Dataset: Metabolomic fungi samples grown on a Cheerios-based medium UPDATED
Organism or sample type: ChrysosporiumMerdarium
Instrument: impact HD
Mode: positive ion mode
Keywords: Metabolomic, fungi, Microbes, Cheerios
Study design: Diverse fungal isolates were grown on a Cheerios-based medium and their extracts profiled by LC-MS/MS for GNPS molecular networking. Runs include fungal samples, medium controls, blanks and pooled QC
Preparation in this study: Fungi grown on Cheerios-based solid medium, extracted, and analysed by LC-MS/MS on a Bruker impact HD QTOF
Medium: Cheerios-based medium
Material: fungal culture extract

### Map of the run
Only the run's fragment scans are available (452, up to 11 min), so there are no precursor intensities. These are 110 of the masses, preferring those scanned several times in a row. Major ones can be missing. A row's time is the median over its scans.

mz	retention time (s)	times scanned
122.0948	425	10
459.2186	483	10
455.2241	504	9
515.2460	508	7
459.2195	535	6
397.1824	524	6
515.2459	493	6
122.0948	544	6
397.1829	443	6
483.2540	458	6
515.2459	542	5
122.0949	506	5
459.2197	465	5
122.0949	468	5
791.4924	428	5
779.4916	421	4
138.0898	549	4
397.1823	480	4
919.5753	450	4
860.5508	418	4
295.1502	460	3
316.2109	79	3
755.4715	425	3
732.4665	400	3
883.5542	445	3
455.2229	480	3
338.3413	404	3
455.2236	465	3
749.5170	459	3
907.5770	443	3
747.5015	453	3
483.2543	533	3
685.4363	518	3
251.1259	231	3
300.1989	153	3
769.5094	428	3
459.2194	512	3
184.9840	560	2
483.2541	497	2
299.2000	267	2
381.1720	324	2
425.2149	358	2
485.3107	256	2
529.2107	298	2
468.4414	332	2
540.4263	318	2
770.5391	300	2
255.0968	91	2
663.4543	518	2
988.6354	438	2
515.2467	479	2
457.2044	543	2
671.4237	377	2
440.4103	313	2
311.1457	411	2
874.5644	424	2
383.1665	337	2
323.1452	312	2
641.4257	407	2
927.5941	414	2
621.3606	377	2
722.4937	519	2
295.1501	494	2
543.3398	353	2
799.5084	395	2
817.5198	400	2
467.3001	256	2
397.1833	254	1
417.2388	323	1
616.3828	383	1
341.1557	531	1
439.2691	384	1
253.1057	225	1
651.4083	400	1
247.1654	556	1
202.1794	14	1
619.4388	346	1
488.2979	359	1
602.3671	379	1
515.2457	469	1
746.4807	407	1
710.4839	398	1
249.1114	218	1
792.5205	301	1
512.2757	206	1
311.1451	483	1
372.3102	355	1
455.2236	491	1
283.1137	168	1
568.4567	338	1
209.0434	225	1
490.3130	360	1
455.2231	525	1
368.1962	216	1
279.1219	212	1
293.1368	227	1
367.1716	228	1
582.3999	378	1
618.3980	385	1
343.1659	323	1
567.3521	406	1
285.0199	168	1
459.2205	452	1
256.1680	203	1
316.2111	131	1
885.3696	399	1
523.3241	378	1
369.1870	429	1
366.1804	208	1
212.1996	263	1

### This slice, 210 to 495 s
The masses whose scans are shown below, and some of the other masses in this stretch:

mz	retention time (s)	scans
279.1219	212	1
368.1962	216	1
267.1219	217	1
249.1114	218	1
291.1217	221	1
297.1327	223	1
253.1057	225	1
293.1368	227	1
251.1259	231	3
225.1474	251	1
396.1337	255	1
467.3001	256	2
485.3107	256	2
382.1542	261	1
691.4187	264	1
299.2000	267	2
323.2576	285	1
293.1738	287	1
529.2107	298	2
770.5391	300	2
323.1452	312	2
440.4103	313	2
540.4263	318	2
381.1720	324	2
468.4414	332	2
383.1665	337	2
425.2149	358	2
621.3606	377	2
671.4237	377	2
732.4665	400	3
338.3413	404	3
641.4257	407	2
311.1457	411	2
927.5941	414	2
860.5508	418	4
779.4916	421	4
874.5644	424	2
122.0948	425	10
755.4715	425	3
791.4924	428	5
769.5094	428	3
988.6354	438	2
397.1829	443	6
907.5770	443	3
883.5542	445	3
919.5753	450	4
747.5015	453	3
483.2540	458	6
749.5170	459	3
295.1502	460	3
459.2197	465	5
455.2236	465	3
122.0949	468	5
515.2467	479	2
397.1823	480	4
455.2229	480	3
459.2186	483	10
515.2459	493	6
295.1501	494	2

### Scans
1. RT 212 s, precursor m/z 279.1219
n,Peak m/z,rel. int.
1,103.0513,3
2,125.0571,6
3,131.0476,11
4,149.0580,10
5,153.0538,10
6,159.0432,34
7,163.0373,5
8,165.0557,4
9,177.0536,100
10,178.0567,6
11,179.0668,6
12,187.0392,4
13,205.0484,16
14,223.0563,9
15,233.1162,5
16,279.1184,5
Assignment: Likely formula C15H18O5 ([M+H]+, ion C15H19O5+). Confidence 0.76.
Fragment ions:
  131.0476 C9H7O+
  149.0580 C9H9O2+
  153.0538 C8H9O3+
  159.0432 C10H7O2+
  163.0373 C9H7O3+
  177.0536 C10H9O3+
  205.0484 C11H9O4+
  233.1162 C14H17O3+
  279.1184 C15H19O5+ precursor

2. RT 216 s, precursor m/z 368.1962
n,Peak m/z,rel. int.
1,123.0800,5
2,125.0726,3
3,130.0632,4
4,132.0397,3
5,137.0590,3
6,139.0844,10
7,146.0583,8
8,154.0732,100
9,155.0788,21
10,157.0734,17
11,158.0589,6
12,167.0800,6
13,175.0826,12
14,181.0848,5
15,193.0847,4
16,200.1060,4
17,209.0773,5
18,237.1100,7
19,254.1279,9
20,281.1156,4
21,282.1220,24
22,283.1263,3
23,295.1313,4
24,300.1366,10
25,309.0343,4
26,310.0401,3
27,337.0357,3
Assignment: Ion formula C21H26N3O3+; adduct and structure open. Confidence 0.99.
Fragment ions:
  123.0800 C8H11O+
  139.0844 C7H11N2O+
  146.0583 C9H8NO+
  154.0732 C7H10N2O2+•
  158.0589 C10H8NO+
  167.0800 C8H11N2O2+
  193.0847 C11H13O3+
  281.1156 C18H17O3+
  282.1220 C16H16N3O2+
  295.1313 C19H19O3+

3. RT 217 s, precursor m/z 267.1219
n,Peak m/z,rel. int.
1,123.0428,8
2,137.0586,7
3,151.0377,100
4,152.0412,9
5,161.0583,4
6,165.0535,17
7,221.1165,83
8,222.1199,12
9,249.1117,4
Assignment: Likely formula C14H18O5 ([M+H]+, ion C14H19O5+). Confidence 0.99. Class: Organooxygen compounds.
Structure candidates for C14H18O5 [M+H]+, most likely first:
  2-(2-hexanoyl-3,5-dihydroxyphenyl)acetic acid, CCCCCC(=O)c1c(O)cc(O)cc1CC(=O)O (in silico), p=0.11
  not listed, p=0.89
Fragment ions:
  137.0586 C8H9O2+
  151.0377 C8H7O3+
  161.0583 C10H9O2+
  165.0535 C9H9O3+
  221.1165 C13H17O3+
  249.1117 C14H17O4+

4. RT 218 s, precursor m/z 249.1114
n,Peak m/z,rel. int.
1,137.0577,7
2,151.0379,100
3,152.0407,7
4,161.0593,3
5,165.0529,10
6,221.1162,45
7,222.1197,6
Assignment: Appears at about the same time as scan 3, and the two masses fit one molecule, C14H18O5, as [M+H]+ there and [M+H-H2O]+ here. The ion is then C14H17O4+.
Fragment ions:
  137.0577 C8H9O2+
  151.0379 C8H7O3+
  165.0529 C9H9O3+
  221.1162 C13H17O3+

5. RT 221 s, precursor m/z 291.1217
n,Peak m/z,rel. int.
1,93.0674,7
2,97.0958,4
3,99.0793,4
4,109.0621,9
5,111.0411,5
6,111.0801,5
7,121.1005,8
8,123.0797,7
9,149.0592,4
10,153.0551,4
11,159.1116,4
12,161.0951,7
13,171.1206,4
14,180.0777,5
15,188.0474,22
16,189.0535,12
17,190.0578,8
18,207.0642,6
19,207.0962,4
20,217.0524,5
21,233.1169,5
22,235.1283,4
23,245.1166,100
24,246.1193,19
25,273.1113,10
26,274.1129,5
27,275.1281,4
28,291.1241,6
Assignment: Likely formula C16H18O5 ([M+H]+, ion C16H19O5+). Confidence 0.95.
Structure candidates for C16H18O5 [M+H]+, most likely first:
  (7-butoxy-4-methyl-2-oxo-2H-chromen-3-yl)acetic acid, CCCCOc1ccc2c(C)c(CC(=O)O)c(=O)oc2c1, p=0.30
  not listed, p=0.70
Fragment ions:
  99.0793 C6H11O+
  111.0801 C7H11O+
  121.1005 C9H13+
  123.0797 C8H11O+
  149.0592 C9H9O2+
  161.0951 C11H13O+
  189.0535 C11H9O3+
  207.0642 C11H11O4+
  233.1169 C14H17O3+
  245.1166 C15H17O3+
  273.1113 C16H17O4+

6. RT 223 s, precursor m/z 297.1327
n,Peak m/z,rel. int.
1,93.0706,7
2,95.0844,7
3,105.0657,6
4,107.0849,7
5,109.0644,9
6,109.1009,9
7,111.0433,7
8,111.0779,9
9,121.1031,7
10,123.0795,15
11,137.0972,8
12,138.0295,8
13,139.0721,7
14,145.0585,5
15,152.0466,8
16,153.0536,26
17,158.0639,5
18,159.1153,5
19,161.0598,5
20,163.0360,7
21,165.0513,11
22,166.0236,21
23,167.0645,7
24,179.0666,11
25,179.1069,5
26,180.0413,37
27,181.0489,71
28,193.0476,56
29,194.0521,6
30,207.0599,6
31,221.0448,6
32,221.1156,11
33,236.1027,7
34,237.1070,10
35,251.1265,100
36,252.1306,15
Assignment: Likely formula C15H20O6 ([M+H]+, ion C15H21O6+). Confidence 0.97.
Fragment ions:
  95.0844 C7H11+
  107.0849 C8H11+
  109.0644 C7H9O+
  109.1009 C8H13+
  111.0433 C6H7O2+
  123.0795 C8H11O+
  153.0536 C8H9O3+
  159.1153 C12H15+
  166.0236 C8H6O4+•
  180.0413 C9H8O4+•
  181.0489 C9H9O4+
  193.0476 C10H9O4+
  221.1156 C13H17O3+
  251.1265 C14H19O4+

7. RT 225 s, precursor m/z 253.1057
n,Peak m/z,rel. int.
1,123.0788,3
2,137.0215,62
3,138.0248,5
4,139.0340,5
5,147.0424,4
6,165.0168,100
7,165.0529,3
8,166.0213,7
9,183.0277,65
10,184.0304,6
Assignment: Likely formula C13H16O5 ([M+H]+, ion C13H17O5+). Confidence 0.80.
Fragment ions:
  137.0215 C7H5O3+
  165.0168 C8H5O4+
  183.0277 C8H7O5+

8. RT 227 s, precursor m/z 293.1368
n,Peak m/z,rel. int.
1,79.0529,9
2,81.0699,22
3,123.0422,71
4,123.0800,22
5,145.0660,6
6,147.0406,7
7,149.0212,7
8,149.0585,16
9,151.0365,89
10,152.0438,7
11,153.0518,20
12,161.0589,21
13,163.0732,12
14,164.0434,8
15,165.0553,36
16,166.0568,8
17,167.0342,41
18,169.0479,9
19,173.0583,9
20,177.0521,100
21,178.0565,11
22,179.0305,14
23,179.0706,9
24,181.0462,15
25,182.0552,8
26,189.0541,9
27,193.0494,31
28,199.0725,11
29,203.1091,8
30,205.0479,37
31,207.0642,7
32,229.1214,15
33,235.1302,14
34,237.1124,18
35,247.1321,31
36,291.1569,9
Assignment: C16H20O5, [M+H]+: curvularin or an isomer (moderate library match). CC1CCCCCC(=O)c2c(O)cc(O)cc2CC(=O)O1. Class: Macrolides and analogues.
Fragment ions:
  79.0529 C6H7+
  81.0699 C6H9+
  149.0585 C9H9O2+
  151.0365 C8H7O3+
  161.0589 C10H9O2+
  169.0479 C8H9O4+
  173.0583 C11H9O2+
  177.0521 C10H9O3+
  193.0494 C10H9O4+
  205.0479 C11H9O4+
  229.1214 C15H17O2+
  247.1321 C15H19O3+

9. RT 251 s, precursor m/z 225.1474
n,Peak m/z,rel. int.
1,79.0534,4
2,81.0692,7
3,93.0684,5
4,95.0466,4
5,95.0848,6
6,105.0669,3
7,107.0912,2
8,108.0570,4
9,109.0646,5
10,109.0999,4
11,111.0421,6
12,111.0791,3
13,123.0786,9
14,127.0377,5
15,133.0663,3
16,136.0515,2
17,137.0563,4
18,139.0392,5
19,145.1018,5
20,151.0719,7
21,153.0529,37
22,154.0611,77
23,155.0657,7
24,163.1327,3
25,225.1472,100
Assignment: Likely formula C13H20O3 ([M+H]+, ion C13H21O3+). Confidence 0.99. Class: Pyrans.
Structure candidates for C13H20O3 [M+H]+, most likely first:
  Nipyrone A, CCC(C)CC(C)c1cc(O)c(C)c(=O)o1, p=0.25
  Conexipyrone C, CCC(C)CCc1oc(=O)c(C)c(O)c1C, p=0.08
  6-butan-2-yl-4-hydroxy-3-(2-methylpropyl)pyran-2-one, CCC(C)c1cc(O)c(CC(C)C)c(=O)o1, p=0.07
  not listed, p=0.60
Fragment ions:
  79.0534 C6H7+
  81.0692 C6H9+
  93.0684 C7H9+
  95.0848 C7H11+
  109.0646 C7H9O+
  109.0999 C8H13+
  111.0421 C6H7O2+
  111.0791 C7H11O+
  123.0786 C8H11O+
  127.0377 C6H7O3+
  153.0529 C8H9O3+
  154.0611 C8H10O3+•
  225.1472 C13H21O3+ precursor

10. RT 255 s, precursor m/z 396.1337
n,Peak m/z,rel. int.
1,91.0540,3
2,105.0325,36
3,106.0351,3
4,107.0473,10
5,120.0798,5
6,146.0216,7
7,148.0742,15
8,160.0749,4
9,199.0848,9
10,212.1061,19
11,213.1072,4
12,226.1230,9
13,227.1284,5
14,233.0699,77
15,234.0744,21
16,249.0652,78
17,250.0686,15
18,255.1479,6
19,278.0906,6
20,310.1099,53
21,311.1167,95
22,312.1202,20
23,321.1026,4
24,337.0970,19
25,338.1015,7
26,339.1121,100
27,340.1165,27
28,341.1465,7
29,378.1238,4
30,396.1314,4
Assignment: Level 2: 6'-methyl-3-phenylspiro[oxirane-2,7'-quinazolino[3,2-a][1,4]benzodiazepine]-5',13'-dione | C24H17N3O3 | [M+H]+ | CN1C(=O)c2ccccc2-n2c(nc3ccccc3c2=O)C12OC2c1ccccc1. (Organoheterocyclic compounds > Pyrimidodiazepines).
Fragment ions:
  91.0540 C7H7+ benzyl/tropylium
  105.0325 C7H5O+ benzoyl
  107.0473 C7H7O+
  120.0798 C8H10N+
  148.0742 C9H10NO+
  233.0699 C15H9N2O+
  249.0652 C15H9N2O2+
  278.0906 C16H12N3O2+
  310.1099 C21H14N2O+•
  311.1167 C21H15N2O+
  339.1121 C22H15N2O2+
  396.1314 C24H18N3O3+ precursor

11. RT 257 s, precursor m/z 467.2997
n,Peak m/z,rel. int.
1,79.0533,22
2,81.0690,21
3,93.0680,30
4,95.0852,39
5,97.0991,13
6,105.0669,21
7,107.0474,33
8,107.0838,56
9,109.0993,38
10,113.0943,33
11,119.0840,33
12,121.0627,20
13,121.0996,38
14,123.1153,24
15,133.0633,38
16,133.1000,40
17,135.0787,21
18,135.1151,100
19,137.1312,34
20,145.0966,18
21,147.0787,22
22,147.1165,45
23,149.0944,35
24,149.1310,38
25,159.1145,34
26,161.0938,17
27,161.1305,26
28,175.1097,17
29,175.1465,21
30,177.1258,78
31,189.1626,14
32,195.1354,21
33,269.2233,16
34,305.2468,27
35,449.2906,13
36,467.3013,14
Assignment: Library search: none. Ranked ion formulas (unconfirmed): C26H43O7+ 0.88; C27H39N4O3+ 0.09. If right, neutral C26H42O7, [M+H]+. Assuming C26H43O7+: fragment formulas: 305.2468 C20H33O2+, 269.2233 C20H29+, 195.1354 C12H19O2+, 189.1626 C14H21+, 177.1258 C12H17O+, 175.1465 C13H19+, 175.1097 C12H15O+, 161.1305 C12H17+, 161.0938 C11H13O+, 159.1145 C12H15+, 149.1310 C11H17+, 149.0944 C10H13O+, 147.1165 C11H15+, 147.0787 C10H11O+, 137.1312 C10H17+, 135.1151 C10H15+, 135.0787 C9H11O+, 133.1000 C10H13+, 133.0633 C9H9O+, 123.1153 C9H15+, 121.0996 C9H13+, 121.0627 C8H9O+, 119.0840 C9H11+, 113.0943 C7H13O+, 109.0993 C8H13+, 107.0838 C8H11+, 107.0474 C7H7O+, 95.0852 C7H11+, 93.0680 C7H9+, 81.0690 C6H9+, 79.0533 C6H7+. Neutral losses: C6H10O5 to 305.2468.

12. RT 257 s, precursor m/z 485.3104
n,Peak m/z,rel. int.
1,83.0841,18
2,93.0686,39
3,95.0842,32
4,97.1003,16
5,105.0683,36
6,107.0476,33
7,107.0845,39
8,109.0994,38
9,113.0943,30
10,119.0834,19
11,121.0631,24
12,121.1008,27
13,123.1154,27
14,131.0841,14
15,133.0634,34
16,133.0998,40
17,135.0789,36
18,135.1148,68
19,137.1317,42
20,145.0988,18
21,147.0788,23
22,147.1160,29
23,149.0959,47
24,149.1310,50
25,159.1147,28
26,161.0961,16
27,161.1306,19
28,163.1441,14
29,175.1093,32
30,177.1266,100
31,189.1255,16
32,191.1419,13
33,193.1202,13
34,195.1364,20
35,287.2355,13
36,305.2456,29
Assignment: Ion formula probably C26H45O8+. Confidence 0.70.
Fragment ions:
  83.0841 C6H11+
  93.0686 C7H9+
  95.0842 C7H11+
  97.1003 C7H13+
  105.0683 C8H9+
  107.0476 C7H7O+
  107.0845 C8H11+
  109.0994 C8H13+
  113.0943 C7H13O+
  119.0834 C9H11+
  121.0631 C8H9O+
  121.1008 C9H13+
  123.1154 C9H15+
  131.0841 C10H11+
  133.0634 C9H9O+
  133.0998 C10H13+
  135.0789 C9H11O+
  135.1148 C10H15+
  137.1317 C10H17+
  145.0988 C11H13+
  147.0788 C10H11O+
  147.1160 C11H15+
  149.0959 C10H13O+
  149.1310 C11H17+
  159.1147 C12H15+
  161.1306 C12H17+
  175.1093 C12H15O+
  177.1266 C12H17O+
  189.1255 C13H17O+
  191.1419 C13H19O+
  193.1202 C12H17O2+
  195.1364 C12H19O2+
  287.2355 C20H31O+
  305.2456 C20H33O2+

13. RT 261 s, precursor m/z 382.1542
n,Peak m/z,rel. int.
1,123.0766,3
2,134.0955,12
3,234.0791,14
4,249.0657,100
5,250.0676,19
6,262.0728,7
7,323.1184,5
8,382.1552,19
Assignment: [M+H]+, C24H19N3O2, CN1C(=O)c2ccccc2-n2c(nc3ccccc3c2=O)C1Cc1ccccc1, Benzomalvin-A [level 2]. (Organoheterocyclic compounds / Pyrimidodiazepines).
Fragment ions:
  134.0955 C9H12N+
  249.0657 C15H9N2O2+
  382.1552 C24H20N3O2+ precursor

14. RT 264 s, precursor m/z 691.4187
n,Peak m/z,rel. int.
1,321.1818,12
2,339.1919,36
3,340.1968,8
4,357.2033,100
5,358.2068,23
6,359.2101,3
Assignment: Ion formula C40H60NaO8+; adduct and structure open. Confidence 0.97.

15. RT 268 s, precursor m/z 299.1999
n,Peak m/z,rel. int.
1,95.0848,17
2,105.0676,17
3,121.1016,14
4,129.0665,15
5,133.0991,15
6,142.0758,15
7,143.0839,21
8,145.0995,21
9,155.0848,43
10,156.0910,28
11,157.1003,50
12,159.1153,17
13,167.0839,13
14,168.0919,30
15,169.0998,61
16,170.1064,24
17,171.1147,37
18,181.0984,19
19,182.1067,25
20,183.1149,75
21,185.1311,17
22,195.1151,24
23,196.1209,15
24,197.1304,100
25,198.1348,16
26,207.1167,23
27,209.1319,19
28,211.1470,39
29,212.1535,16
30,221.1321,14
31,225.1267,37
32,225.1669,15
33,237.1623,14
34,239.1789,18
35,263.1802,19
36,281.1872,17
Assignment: Ion formula C20H27O2+; adduct and structure open. Confidence 1.00.
Fragment ions:
  95.0848 C7H11+
  133.0991 C10H13+
  142.0758 C11H10+•
  143.0839 C11H11+
  145.0995 C11H13+
  155.0848 C12H11+
  156.0910 C12H12+•
  157.1003 C12H13+
  159.1153 C12H15+
  167.0839 C13H11+
  168.0919 C13H12+•
  169.0998 C13H13+
  170.1064 C13H14+•
  171.1147 C13H15+
  181.0984 C14H13+
  182.1067 C14H14+•
  183.1149 C14H15+
  185.1311 C14H17+
  195.1151 C15H15+
  197.1304 C15H17+
  209.1319 C16H17+
  211.1470 C16H19+
  212.1535 C16H20+•
  221.1321 C17H17+
  225.1267 C16H17O+
  237.1623 C18H21+
  239.1789 C18H23+
  281.1872 C20H25O+

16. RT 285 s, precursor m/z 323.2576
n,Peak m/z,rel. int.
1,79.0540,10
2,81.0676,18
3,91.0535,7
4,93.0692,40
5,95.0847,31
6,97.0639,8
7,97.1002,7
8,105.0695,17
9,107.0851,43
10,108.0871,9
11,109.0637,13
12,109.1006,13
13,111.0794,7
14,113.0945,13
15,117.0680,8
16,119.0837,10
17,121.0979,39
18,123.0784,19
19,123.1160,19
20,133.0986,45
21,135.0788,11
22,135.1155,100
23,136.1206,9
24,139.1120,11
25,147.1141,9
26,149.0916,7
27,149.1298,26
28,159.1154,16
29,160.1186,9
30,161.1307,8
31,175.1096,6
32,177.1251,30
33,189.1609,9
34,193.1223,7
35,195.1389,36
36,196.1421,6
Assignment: Ion formula C20H35O3+; adduct and structure open. Confidence 0.99.
Fragment ions:
  79.0540 C6H7+
  91.0535 C7H7+
  93.0692 C7H9+
  95.0847 C7H11+
  97.0639 C6H9O+
  97.1002 C7H13+
  105.0695 C8H9+
  107.0851 C8H11+
  109.0637 C7H9O+
  109.1006 C8H13+
  111.0794 C7H11O+
  113.0945 C7H13O+
  117.0680 C9H9+
  119.0837 C9H11+
  123.0784 C8H11O+
  123.1160 C9H15+
  135.0788 C9H11O+
  135.1155 C10H15+
  159.1154 C12H15+
  161.1307 C12H17+
  175.1096 C12H15O+
  177.1251 C12H17O+
  189.1609 C14H21+

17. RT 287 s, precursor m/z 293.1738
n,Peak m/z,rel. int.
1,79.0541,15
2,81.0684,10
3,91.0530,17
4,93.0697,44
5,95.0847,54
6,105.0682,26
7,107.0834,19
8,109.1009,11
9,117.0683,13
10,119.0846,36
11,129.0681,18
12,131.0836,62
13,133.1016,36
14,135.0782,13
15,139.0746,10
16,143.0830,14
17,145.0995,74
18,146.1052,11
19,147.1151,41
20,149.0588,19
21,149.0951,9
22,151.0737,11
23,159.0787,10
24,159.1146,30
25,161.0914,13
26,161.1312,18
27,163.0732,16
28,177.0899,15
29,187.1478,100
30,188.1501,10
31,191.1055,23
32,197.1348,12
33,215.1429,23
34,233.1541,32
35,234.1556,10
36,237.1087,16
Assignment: Ion formula C17H25O4+; adduct and structure open. Confidence 1.00.
Fragment ions:
  79.0541 C6H7+
  81.0684 C6H9+
  91.0530 C7H7+
  93.0697 C7H9+
  95.0847 C7H11+
  105.0682 C8H9+
  107.0834 C8H11+
  109.1009 C8H13+
  117.0683 C9H9+
  119.0846 C9H11+
  129.0681 C10H9+
  131.0836 C10H11+
  135.0782 C9H11O+
  139.0746 C8H11O2+
  145.0995 C11H13+
  147.1151 C11H15+
  149.0588 C9H9O2+
  149.0951 C10H13O+
  151.0737 C9H11O2+
  159.0787 C11H11O+
  159.1146 C12H15+
  161.1312 C12H17+
  163.0732 C10H11O2+
  177.0899 C11H13O2+
  187.1478 C14H19+
  191.1055 C12H15O2+
  215.1429 C15H19O+

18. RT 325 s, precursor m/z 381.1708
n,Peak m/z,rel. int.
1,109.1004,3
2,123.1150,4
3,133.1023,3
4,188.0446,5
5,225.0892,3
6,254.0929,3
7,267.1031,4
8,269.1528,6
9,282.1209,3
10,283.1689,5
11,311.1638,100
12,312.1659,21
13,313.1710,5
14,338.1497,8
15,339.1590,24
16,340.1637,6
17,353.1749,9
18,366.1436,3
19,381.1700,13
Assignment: Likely formula C23H24O5 ([M+H]+, ion C23H25O5+). Confidence 0.92.
Structure candidates for C23H24O5 [M+H]+, most likely first:
  rotiorin, CCC(C)C=C(C)C=CC1=CC2=CC3=C(C(C)=O)C(=O)OC3(C)C(=O)C2=CO1, p=0.35
  CCC(C)C=C(C)C=CC1=CC2=CC(=O)C3(C)OC(=O)C(C(C)=O)=C3C2=CO1, p=0.20
  not listed, p=0.45
Fragment ions:
  123.1150 C9H15+
  269.1528 C18H21O2+
  283.1689 C19H23O2+
  311.1638 C20H23O3+
  381.1700 C23H25O5+ precursor

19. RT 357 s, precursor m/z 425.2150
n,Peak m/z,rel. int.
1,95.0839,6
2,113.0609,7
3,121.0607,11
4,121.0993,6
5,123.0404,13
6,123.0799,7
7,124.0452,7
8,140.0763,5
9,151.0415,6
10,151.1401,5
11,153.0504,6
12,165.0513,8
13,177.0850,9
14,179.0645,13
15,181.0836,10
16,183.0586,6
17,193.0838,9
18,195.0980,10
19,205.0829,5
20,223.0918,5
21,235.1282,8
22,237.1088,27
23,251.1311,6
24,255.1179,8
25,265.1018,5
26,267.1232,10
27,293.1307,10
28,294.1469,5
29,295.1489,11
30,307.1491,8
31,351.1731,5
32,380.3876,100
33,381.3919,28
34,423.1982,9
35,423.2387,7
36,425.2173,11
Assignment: Likely formula C20H34O8 ([M+Na]+, ion C20H34NaO8+). Much of the strong signal is not assigned to this ion.

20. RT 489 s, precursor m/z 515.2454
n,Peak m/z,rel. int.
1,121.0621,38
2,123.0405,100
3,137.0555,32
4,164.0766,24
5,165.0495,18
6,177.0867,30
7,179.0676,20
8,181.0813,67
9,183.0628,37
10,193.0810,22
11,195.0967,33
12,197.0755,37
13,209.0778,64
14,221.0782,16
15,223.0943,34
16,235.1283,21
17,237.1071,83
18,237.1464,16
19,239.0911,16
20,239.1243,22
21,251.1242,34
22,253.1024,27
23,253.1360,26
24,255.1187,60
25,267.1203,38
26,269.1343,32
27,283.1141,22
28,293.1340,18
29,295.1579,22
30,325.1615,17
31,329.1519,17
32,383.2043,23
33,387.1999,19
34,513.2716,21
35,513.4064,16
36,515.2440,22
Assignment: Likely formula C23H40O11 ([M+Na]+, ion C23H40NaO11+). This scan alone may not settle the call. Confidence 0.70.
Fragment ions:
  121.0621 C6H10NaO+
  137.0555 C6H10NaO2+
  177.0867 C9H14NaO2+
  183.0628 C9H11O4+
  193.0810 C9H14NaO3+
  195.0967 C9H16NaO3+
  197.0755 C8H14NaO4+
  223.0943 C12H15O4+
  235.1283 C12H20NaO3+
  237.1464 C14H21O3+
  239.0911 C12H15O5+
  253.1024 C11H18NaO5+
  267.1203 C14H19O5+
  293.1340 C14H22NaO5+
  329.1519 C14H26NaO7+
  383.2043 C20H31O7+
  387.1999 C19H31O8+
  515.2440 C23H40NaO11+ precursor

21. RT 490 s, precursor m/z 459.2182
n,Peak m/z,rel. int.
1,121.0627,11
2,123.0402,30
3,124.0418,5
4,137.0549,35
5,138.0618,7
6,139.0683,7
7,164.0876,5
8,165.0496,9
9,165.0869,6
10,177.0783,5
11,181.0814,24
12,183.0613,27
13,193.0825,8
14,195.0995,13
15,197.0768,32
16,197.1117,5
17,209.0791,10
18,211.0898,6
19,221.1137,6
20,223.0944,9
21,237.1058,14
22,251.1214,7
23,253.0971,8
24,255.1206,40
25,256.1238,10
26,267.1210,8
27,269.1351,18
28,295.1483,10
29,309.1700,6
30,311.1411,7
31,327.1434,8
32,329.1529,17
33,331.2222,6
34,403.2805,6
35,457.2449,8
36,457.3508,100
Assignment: Reads as magnesium adduct ion (MgC16H38N3O8Cl+). Confidence 0.85.

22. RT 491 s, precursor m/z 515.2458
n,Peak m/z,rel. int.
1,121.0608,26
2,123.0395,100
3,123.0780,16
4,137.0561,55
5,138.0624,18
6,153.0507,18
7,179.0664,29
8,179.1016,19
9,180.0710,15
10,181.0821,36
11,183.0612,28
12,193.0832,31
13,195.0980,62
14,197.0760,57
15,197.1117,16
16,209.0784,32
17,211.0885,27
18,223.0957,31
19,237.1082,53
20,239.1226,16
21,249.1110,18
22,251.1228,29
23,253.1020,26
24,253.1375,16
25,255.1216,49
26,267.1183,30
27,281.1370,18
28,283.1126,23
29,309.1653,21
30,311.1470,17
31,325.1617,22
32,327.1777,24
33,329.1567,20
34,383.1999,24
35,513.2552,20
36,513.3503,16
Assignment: Ion formula probably C23H40NaO11+. This scan alone may not settle the call. Confidence 0.69.
Fragment ions:
  121.0608 C6H10NaO+
  123.0780 C6H12NaO+
  137.0561 C6H10NaO2+
  153.0507 C6H10NaO3+
  179.0664 C8H12NaO3+
  179.1016 C9H16NaO2+
  183.0612 C7H12NaO4+
  195.0980 C9H16NaO3+
  197.0760 C8H14NaO4+
  197.1117 C9H18NaO3+
  223.0957 C12H15O4+
  239.1226 C11H20NaO4+
  249.1110 C14H17O4+
  251.1228 C12H20NaO4+
  253.1020 C11H18NaO5+
  253.1375 C12H22NaO4+
  255.1216 C13H19O5+
  267.1183 C12H20NaO5+
  281.1370 C15H21O5+
  283.1126 C12H20NaO6+
  311.1470 C16H23O6+
  327.1777 C17H27O6+
  383.1999 C18H32NaO7+

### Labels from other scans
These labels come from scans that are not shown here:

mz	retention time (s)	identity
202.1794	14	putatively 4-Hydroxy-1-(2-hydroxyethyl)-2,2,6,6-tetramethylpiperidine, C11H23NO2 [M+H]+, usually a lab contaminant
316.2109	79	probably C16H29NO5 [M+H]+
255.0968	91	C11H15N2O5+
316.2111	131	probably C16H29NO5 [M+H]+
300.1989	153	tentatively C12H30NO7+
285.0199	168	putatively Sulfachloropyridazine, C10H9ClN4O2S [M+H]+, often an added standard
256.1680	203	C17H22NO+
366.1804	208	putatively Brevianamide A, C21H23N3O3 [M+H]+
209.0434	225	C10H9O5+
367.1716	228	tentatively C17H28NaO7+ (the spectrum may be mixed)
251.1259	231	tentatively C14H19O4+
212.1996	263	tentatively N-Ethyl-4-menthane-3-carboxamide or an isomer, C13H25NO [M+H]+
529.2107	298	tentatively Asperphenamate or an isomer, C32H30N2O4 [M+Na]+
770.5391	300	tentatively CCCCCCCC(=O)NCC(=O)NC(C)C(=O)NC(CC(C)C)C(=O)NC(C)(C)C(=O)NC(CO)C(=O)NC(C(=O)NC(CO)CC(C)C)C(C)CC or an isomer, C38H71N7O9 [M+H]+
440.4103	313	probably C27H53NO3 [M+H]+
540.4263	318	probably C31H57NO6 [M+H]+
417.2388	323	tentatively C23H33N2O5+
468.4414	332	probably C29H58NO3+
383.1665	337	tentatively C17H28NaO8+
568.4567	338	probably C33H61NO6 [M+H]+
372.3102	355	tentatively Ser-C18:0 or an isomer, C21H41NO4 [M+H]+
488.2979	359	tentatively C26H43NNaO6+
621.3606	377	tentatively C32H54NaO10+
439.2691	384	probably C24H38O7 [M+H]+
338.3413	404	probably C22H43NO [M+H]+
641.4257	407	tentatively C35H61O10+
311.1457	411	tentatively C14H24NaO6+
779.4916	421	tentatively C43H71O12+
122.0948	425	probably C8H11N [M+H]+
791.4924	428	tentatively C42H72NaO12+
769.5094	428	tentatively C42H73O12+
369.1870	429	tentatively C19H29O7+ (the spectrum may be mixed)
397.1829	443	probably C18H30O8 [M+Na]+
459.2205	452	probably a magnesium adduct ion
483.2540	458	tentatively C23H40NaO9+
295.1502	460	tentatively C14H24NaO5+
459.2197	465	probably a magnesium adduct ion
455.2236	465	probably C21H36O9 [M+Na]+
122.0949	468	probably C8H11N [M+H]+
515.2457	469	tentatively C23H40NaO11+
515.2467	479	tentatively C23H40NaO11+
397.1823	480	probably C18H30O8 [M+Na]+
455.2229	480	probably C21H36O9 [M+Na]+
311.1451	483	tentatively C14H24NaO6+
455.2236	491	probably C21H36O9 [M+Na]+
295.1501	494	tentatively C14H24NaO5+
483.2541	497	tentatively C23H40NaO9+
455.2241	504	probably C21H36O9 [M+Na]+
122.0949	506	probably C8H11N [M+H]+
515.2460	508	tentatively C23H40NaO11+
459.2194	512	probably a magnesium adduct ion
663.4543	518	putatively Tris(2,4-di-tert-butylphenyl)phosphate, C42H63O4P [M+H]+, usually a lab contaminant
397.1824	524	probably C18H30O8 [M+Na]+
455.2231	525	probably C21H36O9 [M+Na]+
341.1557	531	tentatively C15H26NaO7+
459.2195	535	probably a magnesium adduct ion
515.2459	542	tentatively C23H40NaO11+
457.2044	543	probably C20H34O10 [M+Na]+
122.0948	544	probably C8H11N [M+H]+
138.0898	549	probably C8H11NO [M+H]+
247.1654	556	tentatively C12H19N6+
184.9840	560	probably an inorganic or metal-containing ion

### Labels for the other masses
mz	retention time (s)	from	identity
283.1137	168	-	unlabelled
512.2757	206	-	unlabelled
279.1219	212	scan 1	probably C15H18O5 [M+H]+
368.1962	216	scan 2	C21H26N3O3+
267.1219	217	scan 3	probably C14H18O5 [M+H]+
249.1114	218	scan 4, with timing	probably [M+H-H2O]+ of the molecule that gives 267.1219 (C14H18O5)
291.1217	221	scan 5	probably C16H18O5 [M+H]+
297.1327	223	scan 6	probably C15H20O6 [M+H]+
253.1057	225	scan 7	probably C13H16O5 [M+H]+
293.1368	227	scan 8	tentatively curvularin or an isomer, C16H20O5 [M+H]+
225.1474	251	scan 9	probably C13H20O3 [M+H]+
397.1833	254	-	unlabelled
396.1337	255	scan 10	putatively 6'-methyl-3-phenylspiro[oxirane-2,7'-quinazolino[3,2-a][1,4]benzodiazepine]-5',13'-dione, C24H17N3O3 [M+H]+
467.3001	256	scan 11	unlabelled
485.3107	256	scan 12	tentatively C26H45O8+
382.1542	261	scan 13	putatively Benzomalvin-A, C24H19N3O2 [M+H]+
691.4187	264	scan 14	C40H60NaO8+
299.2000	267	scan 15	C20H27O2+
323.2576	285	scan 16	C20H35O3+
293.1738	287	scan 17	C17H25O4+
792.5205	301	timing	probably [M+Na]+ of the molecule that gives 770.5391 (C38H71N7O9)
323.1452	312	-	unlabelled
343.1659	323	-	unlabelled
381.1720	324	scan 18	probably C23H24O5 [M+H]+
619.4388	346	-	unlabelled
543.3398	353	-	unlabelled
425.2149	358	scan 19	probably C20H34O8 [M+Na]+ (the spectrum may be mixed)
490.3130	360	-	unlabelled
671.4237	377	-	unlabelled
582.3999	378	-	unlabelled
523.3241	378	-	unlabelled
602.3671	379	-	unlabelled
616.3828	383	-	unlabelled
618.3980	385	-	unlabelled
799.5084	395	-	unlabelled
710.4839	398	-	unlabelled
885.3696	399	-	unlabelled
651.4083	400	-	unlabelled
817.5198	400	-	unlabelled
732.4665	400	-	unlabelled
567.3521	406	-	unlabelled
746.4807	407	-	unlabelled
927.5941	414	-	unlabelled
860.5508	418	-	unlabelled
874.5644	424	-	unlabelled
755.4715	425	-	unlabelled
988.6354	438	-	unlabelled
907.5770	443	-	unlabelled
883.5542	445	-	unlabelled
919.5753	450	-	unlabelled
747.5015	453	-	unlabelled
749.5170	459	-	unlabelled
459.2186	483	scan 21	probably a magnesium adduct ion
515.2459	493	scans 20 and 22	probably C23H40O11 [M+Na]+
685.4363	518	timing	probably [M+Na]+ of the molecule that gives 663.4543 (putatively Tris(2,4-di-tert-butylphenyl)phosphate), usually a lab contaminant
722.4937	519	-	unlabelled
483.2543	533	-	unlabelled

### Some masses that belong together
- At 217 s, 2 masses probably come from one molecule, C14H18O5: 267.1219 [M+H]+ and 249.1114 [M+H-H2O]+.
- At 300 s, 2 masses probably come from one molecule, tentatively CCCCCCCC(=O)NCC(=O)NC(C)C(=O)NC(CC(C)C)C(=O)NC(C)(C)C(=O)NC(CO)C(=O)NC(C(=O)NC(CO)CC(C)C)C(C)CC or an isomer (C38H71N7O9): 770.5391 [M+H]+ and 792.5205 [M+Na]+.
- At 518 s, 2 masses probably come from one molecule, putatively Tris(2,4-di-tert-butylphenyl)phosphate (C42H63O4P), usually a lab contaminant: 663.4543 [M+H]+ and 685.4363 [M+Na]+.